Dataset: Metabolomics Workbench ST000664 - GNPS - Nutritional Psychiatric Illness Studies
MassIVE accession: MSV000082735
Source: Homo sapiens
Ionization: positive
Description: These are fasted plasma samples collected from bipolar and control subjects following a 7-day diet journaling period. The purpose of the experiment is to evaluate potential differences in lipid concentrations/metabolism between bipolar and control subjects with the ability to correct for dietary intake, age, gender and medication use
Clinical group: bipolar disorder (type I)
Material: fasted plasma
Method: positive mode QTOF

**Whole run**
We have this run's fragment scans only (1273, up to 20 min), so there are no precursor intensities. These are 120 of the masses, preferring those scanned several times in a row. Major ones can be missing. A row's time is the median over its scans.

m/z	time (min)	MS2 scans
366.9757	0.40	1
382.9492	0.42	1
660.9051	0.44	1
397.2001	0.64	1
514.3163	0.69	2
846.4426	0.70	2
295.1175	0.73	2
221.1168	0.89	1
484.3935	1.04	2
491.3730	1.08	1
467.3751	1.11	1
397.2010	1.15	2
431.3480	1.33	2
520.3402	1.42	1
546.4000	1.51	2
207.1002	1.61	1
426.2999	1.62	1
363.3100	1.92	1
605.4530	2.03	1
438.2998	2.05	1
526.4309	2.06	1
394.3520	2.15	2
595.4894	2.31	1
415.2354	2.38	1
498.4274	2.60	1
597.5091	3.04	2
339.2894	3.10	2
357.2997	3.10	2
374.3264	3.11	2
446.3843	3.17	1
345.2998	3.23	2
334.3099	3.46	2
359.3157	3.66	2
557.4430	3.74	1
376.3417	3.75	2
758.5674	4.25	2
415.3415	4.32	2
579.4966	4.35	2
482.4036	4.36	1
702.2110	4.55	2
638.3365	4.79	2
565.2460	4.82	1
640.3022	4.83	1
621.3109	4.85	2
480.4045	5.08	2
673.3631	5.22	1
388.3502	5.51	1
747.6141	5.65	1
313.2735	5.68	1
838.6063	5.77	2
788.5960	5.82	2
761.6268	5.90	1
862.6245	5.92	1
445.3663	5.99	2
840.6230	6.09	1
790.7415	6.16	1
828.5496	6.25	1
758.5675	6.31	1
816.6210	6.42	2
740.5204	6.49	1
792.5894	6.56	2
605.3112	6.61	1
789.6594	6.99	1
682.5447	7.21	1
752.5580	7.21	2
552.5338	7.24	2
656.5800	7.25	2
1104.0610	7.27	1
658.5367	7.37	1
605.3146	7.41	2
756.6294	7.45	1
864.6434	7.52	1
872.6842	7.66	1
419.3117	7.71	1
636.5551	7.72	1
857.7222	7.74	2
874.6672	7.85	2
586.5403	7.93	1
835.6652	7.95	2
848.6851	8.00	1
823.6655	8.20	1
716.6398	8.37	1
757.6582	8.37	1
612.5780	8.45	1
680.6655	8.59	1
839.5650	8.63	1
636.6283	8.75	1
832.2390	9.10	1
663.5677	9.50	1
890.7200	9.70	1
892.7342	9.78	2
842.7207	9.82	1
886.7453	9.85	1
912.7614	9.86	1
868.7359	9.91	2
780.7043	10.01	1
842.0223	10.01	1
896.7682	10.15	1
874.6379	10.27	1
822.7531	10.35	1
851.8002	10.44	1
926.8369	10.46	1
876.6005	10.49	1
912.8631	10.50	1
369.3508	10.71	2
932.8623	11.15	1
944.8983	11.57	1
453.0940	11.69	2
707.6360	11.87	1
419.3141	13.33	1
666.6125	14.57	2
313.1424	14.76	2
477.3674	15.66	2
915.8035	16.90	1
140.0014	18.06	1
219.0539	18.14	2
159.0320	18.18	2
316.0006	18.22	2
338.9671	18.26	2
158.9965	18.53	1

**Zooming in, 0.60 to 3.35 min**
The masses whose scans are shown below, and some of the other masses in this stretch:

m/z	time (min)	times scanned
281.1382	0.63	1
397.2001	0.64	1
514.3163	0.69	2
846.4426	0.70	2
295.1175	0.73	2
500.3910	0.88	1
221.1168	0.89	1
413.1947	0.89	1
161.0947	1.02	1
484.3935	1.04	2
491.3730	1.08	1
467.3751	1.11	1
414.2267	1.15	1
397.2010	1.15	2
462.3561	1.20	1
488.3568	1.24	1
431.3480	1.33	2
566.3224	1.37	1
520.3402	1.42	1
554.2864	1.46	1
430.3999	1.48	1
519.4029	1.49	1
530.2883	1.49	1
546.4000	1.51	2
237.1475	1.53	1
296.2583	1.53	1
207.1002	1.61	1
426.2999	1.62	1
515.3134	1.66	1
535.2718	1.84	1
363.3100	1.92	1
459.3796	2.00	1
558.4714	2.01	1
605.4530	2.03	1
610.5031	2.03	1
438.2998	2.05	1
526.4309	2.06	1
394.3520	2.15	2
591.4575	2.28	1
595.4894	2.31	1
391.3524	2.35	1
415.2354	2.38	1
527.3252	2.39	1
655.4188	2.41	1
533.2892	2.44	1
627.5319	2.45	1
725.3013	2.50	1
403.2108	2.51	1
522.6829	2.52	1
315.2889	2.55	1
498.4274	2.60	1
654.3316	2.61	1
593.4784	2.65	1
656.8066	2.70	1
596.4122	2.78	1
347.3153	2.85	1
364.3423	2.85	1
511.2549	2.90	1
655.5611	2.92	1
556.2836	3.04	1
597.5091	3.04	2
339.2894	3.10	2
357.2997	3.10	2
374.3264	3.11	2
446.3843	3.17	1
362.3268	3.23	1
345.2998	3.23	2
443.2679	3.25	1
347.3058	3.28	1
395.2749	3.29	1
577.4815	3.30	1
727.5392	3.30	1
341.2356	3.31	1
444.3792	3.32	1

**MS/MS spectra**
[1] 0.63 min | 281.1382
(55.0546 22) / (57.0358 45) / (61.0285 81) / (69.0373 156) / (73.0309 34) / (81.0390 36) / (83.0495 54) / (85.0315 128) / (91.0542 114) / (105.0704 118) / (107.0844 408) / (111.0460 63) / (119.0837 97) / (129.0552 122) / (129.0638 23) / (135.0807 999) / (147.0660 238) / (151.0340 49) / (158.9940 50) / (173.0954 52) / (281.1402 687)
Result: Ion formula C15H21O5+; adduct and structure open. Confidence 1.00.
Structure candidates for C15H22O6 [M+H-H2O]+, most likely first:
- Cc1ccc(C2OC(CO)C(O)C(C(O)CO)O2)cc1C, p=27%
- Cc1ccc(C2OCC(O)C(C(O)C(O)CO)O2)cc1C, p=9%
- Cc1ccc(C2OCC(O)C(C(O)C(O)CO)O2)c(C)c1, p=7%
- not listed, p=57%
Annotated peaks:
- 61.0285 C2H5O2+
- 83.0495 C5H7O+
- 91.0542 C7H7+
- 105.0704 C8H9+
- 129.0552 C6H9O3+
- 135.0807 C9H11O+
- 147.0660 C6H11O4+
- 173.0954 C12H13O+
- 281.1402 precursor

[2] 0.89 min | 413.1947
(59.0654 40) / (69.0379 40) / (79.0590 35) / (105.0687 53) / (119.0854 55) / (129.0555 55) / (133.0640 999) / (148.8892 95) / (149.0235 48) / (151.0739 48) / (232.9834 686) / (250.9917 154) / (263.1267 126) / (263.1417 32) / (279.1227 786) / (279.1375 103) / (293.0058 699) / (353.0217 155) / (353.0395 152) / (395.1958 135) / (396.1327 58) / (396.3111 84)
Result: Fragments with one fitting formula: 129.0555 C6H9O3+, 119.0854 C9H11+.

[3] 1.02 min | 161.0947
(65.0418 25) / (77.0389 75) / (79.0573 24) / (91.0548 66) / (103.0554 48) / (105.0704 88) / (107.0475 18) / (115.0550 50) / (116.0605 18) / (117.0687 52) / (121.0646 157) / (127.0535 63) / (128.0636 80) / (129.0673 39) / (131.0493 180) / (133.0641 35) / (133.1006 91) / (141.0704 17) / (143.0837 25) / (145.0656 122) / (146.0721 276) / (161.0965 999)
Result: Ion formula C11H13O+; adduct and structure open. Confidence 1.00.
Annotated peaks:
- 77.0389 C6H5+ (loss of C5H8O)
- 91.0548 C7H7+ (loss of C4H6O)
- 103.0554 C8H7+ (loss of C3H6O)
- 105.0704 C8H9+ (loss of C3H4O)
- 115.0550 C9H7+ (loss of C2H6O)
- 121.0646 C8H9O+ (loss of C3H4)
- 127.0535 C10H7+
- 131.0493 C9H7O+ (loss of C2H6)
- 133.0641 C9H9O+ (loss of C2H4)
- 133.1006 C10H13+ (loss of CO)
- 145.0656 C10H9O+ (loss of CH4)
- 146.0721 C10H10O+•
- 161.0965 precursor

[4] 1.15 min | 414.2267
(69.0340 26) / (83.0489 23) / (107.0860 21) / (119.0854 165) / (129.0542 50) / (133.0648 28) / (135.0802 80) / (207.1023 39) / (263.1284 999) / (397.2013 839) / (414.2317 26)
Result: Ion C24H32NO5+, likely [M+NH4]+ of C24H28O5; structure open. Confidence 0.85.
Annotated peaks:
- 119.0854 C9H11+
- 129.0542 C6H9O3+
- 135.0802 C9H11O+
- 263.1284 C15H19O4+
- 397.2013 C24H29O5+ (loss of NH3)
- 414.2317 precursor

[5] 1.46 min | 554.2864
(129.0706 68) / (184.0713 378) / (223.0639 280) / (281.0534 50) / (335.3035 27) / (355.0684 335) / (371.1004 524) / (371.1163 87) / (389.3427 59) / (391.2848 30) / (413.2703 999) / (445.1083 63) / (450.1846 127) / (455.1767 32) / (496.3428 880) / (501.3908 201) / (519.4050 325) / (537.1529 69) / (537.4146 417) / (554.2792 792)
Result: Mass differences fit C2H8NO4P to 413.2703. Fragments with one fitting formula: 129.0706 C10H9+.

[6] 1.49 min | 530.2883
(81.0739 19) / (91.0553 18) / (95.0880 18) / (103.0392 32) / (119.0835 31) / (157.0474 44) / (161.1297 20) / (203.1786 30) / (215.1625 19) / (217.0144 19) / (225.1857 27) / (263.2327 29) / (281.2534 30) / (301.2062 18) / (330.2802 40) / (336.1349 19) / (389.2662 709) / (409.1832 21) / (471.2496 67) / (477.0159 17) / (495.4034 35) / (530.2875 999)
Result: Ion formula C26H45NO8P+; adduct and structure open. Confidence 0.97.
Annotated peaks:
- 103.0392 C4H7O3+
- 203.1786 C15H23+
- 330.2802 C22H36NO+
- 389.2662 C24H37O4+
- 471.2496 C24H40O7P+ (loss of C2H5NO)
- 530.2875 precursor

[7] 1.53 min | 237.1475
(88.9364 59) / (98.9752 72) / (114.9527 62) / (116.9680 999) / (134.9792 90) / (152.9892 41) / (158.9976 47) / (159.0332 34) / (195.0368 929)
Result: Best ion formula, uncertain: C14H21O3+. This spectrum alone may not be enough to confirm it. Much of the strong signal is not assigned to this ion.

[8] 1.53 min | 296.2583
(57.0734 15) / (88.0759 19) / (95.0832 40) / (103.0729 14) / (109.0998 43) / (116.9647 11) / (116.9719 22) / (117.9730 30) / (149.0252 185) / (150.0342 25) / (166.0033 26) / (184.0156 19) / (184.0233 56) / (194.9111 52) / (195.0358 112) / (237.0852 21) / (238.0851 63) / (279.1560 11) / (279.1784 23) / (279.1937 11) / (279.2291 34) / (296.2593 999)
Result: Best ion formula, uncertain: C18H34NO2+.

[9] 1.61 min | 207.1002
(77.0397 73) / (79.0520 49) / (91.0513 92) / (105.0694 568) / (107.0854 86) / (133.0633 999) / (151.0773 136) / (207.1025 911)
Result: Best ion formula, uncertain: C12H15O3+. This spectrum alone may not be enough to confirm it.

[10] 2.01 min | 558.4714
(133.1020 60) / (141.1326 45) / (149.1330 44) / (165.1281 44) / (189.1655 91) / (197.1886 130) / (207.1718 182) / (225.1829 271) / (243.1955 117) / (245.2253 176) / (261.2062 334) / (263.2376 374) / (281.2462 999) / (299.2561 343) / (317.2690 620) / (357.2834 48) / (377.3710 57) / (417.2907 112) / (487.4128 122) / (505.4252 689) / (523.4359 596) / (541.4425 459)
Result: Best ion formula, uncertain: C32H64NO6+. Confidence 0.89.
Annotated peaks:
- 133.1020 C10H13+
- 149.1330 C11H17+
- 165.1281 C11H17O+
- 243.1955 C14H27O3+
- 245.2253 C18H29+
- 261.2062 C14H29O4+
- 263.2376 C18H31O+
- 281.2462 C18H33O2+
- 299.2561 C18H35O3+
- 317.2690 C18H37O4+
- 487.4128 C32H55O3+
- 505.4252 C32H57O4+ (loss of 2 H2O + NH3)
- 523.4359 C32H59O5+ (loss of H2O + NH3)

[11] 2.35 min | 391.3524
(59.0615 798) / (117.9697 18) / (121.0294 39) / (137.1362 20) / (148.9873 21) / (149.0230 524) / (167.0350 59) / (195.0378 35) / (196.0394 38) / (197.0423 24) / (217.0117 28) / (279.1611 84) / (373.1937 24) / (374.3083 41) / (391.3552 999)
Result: Ion formula C21H47N2O4+; adduct and structure open. This ion alone may not settle the call. Confidence 0.96.
Annotated peaks:
- 59.0615 C2H7N2+
- 391.3552 precursor

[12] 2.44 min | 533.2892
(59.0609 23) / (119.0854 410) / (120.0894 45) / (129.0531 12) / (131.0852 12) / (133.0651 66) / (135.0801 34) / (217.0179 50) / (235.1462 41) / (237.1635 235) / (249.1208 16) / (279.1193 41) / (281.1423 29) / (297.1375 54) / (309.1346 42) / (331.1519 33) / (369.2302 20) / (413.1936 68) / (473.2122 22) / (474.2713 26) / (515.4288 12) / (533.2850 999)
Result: Fragments with one fitting formula: 119.0854 C9H11+, 59.0609 C2H7N2+.

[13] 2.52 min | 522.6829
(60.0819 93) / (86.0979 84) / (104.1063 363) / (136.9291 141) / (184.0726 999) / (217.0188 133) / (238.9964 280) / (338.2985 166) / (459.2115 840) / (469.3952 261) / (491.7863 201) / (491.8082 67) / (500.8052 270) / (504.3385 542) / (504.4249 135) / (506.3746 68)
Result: Fragments with one fitting formula: 104.1063 C5H14NO+, 60.0819 C3H10N+. Commonly read as 104.1063 (choline), though other structures fit.

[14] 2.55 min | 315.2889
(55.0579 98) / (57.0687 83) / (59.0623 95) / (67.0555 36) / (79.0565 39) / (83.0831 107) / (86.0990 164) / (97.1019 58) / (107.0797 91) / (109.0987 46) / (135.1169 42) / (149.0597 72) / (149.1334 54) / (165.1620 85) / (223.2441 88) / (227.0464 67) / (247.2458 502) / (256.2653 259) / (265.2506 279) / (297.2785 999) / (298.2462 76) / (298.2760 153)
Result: Ion C19H39O3+, likely [M+H]+ of C19H38O3; structure open.

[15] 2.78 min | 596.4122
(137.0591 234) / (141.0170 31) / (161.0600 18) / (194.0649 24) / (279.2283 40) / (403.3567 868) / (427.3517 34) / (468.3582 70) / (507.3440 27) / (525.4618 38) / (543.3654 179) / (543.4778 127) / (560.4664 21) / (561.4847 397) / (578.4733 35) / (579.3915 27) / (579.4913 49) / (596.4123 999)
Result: Ion C33H58NO8+, likely [M+NH4]+ of C33H54O8; structure open. Confidence 0.97.
Annotated peaks:
- 137.0591 C8H9O2+
- 403.3567 C27H47O2+
- 543.3654 C33H51O6+ (loss of 2 H2O + NH3)
- 596.4123 precursor

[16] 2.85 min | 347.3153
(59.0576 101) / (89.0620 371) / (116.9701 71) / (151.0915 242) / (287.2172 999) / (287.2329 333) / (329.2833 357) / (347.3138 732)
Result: Best ion formula, uncertain: C20H43O4+.

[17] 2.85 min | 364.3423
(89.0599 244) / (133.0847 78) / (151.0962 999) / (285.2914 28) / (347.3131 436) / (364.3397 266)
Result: [M+NH4]+ of C20H42O4; probably 2-[2-(2-tetradecoxyethoxy)ethoxy]ethanol, CCCCCCCCCCCCCCOCCOCCOCCO or a near isomer. Confidence 0.72. Class: Organooxygen compounds.
Annotated peaks:
- 151.0962 C6H15O4+
- 364.3397 precursor

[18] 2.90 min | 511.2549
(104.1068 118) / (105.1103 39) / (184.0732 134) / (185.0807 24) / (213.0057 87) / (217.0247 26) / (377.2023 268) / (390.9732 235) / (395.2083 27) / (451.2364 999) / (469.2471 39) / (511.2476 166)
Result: Mass differences fit C2H4O2 to 451.2364. Fragments with one fitting formula: 104.1068 C5H14NO+.

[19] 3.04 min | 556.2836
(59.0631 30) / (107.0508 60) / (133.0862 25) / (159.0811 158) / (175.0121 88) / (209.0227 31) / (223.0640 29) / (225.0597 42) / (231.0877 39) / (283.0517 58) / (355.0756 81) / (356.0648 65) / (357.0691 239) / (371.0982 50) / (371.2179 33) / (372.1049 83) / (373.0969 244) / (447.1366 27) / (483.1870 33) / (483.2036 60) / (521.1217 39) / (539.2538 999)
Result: Formula candidates: C30H42N3O5S+, score 0.19.

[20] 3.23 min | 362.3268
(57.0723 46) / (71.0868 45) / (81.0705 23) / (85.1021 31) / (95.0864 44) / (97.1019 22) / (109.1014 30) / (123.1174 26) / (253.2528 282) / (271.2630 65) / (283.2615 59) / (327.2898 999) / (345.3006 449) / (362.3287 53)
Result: Likely the lipid MG 17:0 (C20H40O4, [M+NH4]+). Confidence 0.83.
Annotated peaks:
- 95.0864 C7H11+
- 253.2528 C17H33O+
- 271.2630 C17H35O2+ (loss of C3H9NO2)
- 283.2615 C18H35O2+
- 327.2898 C20H39O3+ (loss of H2O + NH3)
- 345.3006 C20H41O4+ (loss of NH3)
- 362.3287 precursor

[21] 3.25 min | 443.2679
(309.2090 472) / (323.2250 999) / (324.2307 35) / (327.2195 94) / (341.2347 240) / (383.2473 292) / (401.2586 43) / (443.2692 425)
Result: Mass differences fit C2H4O2 to 383.2473. Formula candidates: C29H35N2O2+, score 0.47; C20H45O6P2+, score 0.11.

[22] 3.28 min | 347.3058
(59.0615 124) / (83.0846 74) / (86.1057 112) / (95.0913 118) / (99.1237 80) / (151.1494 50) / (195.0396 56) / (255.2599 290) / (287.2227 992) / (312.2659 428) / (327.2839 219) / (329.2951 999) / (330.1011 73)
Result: Ion formula C20H41O4+; adduct and structure open. The selected precursor is its M+2 isotope peak.

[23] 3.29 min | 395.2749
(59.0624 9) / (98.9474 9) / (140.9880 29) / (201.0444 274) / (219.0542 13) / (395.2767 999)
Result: Ion formula C21H40NaO5+; adduct and structure open. This ion alone may not settle the call.

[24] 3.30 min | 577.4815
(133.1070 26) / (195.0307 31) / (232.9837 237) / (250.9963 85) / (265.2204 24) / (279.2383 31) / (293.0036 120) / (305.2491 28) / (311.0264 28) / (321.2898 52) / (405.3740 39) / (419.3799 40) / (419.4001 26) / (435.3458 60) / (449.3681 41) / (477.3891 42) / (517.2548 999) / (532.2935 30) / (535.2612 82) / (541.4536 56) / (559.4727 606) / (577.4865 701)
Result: Best ion formula, uncertain: C36H65O5+. A better scan would help confirm this. Much of the strong signal is not assigned to this ion.

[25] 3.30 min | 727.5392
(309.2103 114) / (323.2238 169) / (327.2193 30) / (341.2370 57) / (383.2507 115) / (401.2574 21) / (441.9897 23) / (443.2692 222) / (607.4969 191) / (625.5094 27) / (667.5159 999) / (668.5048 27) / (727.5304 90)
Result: Formula candidates: C40H76N2O7P+, score 0.11.

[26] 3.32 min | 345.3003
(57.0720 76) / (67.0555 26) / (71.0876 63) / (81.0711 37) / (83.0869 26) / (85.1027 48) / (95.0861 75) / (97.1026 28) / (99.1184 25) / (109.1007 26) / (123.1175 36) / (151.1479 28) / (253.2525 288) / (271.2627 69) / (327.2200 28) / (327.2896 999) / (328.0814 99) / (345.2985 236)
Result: Elutes with scan 20, and the two masses fit one molecule, C20H40O4, as [M+NH4]+ there and [M+H]+ here. A weak lead: MG 17:0, C20H40O4, [M+H]+. Confidence 0.62.
Annotated peaks:
- 95.0861 C7H11+
- 253.2525 C17H33O+ (loss of C3H8O3)
- 271.2627 C17H35O2+ (loss of C3H6O2)
- 327.2896 C20H39O3+ (loss of H2O)
- 345.2985 precursor

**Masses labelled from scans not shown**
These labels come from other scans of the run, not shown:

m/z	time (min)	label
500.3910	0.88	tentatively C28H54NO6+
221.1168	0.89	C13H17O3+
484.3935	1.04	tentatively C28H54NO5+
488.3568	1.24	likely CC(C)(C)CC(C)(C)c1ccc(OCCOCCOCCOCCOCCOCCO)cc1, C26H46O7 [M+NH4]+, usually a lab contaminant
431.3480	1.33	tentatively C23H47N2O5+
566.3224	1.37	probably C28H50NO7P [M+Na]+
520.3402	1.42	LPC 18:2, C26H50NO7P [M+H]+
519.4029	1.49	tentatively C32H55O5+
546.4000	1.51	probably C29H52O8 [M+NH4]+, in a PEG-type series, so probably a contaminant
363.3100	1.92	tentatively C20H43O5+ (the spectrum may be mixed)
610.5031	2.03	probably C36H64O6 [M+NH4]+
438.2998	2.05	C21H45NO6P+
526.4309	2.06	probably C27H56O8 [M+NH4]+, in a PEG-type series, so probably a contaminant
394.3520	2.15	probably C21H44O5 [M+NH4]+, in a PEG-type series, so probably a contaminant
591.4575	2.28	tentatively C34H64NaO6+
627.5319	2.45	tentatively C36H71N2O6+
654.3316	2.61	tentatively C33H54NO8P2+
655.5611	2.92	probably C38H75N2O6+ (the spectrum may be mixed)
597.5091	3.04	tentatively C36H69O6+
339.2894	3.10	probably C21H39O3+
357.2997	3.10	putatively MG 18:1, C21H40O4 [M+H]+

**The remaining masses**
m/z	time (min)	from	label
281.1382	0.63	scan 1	C15H21O5+
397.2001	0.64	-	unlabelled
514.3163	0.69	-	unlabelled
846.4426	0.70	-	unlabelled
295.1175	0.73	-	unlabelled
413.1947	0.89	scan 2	unlabelled
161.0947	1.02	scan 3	C11H13O+
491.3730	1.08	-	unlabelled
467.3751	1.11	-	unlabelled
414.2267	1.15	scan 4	probably C24H28O5 [M+NH4]+
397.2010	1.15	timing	probably [M+H]+ of the molecule that gives 414.2267 (C24H28O5)
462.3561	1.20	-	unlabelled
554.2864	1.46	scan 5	unlabelled
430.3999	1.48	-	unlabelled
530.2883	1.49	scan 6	C26H45NO8P+
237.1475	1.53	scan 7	tentatively C14H21O3+ (the spectrum may be mixed)
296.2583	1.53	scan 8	tentatively C18H34NO2+
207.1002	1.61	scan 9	tentatively C12H15O3+
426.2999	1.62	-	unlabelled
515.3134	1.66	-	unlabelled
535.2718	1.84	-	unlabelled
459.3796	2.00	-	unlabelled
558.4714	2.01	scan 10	tentatively C32H64NO6+
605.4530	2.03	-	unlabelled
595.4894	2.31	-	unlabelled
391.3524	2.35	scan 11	probably C21H47N2O4+
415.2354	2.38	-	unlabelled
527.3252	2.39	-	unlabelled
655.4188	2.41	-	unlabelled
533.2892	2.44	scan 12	unlabelled
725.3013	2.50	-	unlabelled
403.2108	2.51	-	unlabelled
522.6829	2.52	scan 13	unlabelled
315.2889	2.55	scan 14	probably C19H38O3 [M+H]+
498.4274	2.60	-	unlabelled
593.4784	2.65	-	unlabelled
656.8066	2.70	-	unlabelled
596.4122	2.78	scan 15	probably C33H54O8 [M+NH4]+
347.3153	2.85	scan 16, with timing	probably [M+H]+ of the molecule that gives 364.3423 (likely 2-[2-(2-tetradecoxyethoxy)ethoxy]ethanol or an isomer), usually a lab contaminant
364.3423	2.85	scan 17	likely 2-[2-(2-tetradecoxyethoxy)ethoxy]ethanol or an isomer, C20H42O4 [M+NH4]+, usually a lab contaminant
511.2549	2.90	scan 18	unlabelled
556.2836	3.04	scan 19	unlabelled
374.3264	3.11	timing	probably [M+NH4]+ of the molecule that gives 357.2997 (putatively MG 18:1)
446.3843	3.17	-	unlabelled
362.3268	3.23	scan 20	likely MG 17:0, C20H40O4 [M+NH4]+
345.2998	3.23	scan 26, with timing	probably [M+H]+ of the molecule that gives 362.3268 (likely MG 17:0)
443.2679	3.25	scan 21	unlabelled
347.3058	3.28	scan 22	perhaps an isotope peak of C20H41O4+
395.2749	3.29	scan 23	probably C21H40NaO5+
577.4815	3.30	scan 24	tentatively C36H65O5+ (the spectrum may be mixed)
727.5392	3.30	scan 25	unlabelled
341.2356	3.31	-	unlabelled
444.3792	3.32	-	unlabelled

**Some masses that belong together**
- At 1.15 min, 2 masses probably come from one molecule, C24H28O5: 414.2267 [M+NH4]+ and 397.2010 [M+H]+.
- At 2.85 min, 2 masses probably come from one molecule, likely 2-[2-(2-tetradecoxyethoxy)ethoxy]ethanol or an isomer (C20H42O4), usually a lab contaminant: 364.3423 [M+NH4]+ and 347.3153 [M+H]+.
- At 3.10 min, 2 masses probably come from one molecule, putatively MG 18:1 (C21H40O4): 357.2997 [M+H]+ and 374.3264 [M+NH4]+.
- At 3.23 min, 2 masses probably come from one molecule, likely MG 17:0 (C20H40O4): 362.3268 [M+NH4]+ and 345.2998 [M+H]+.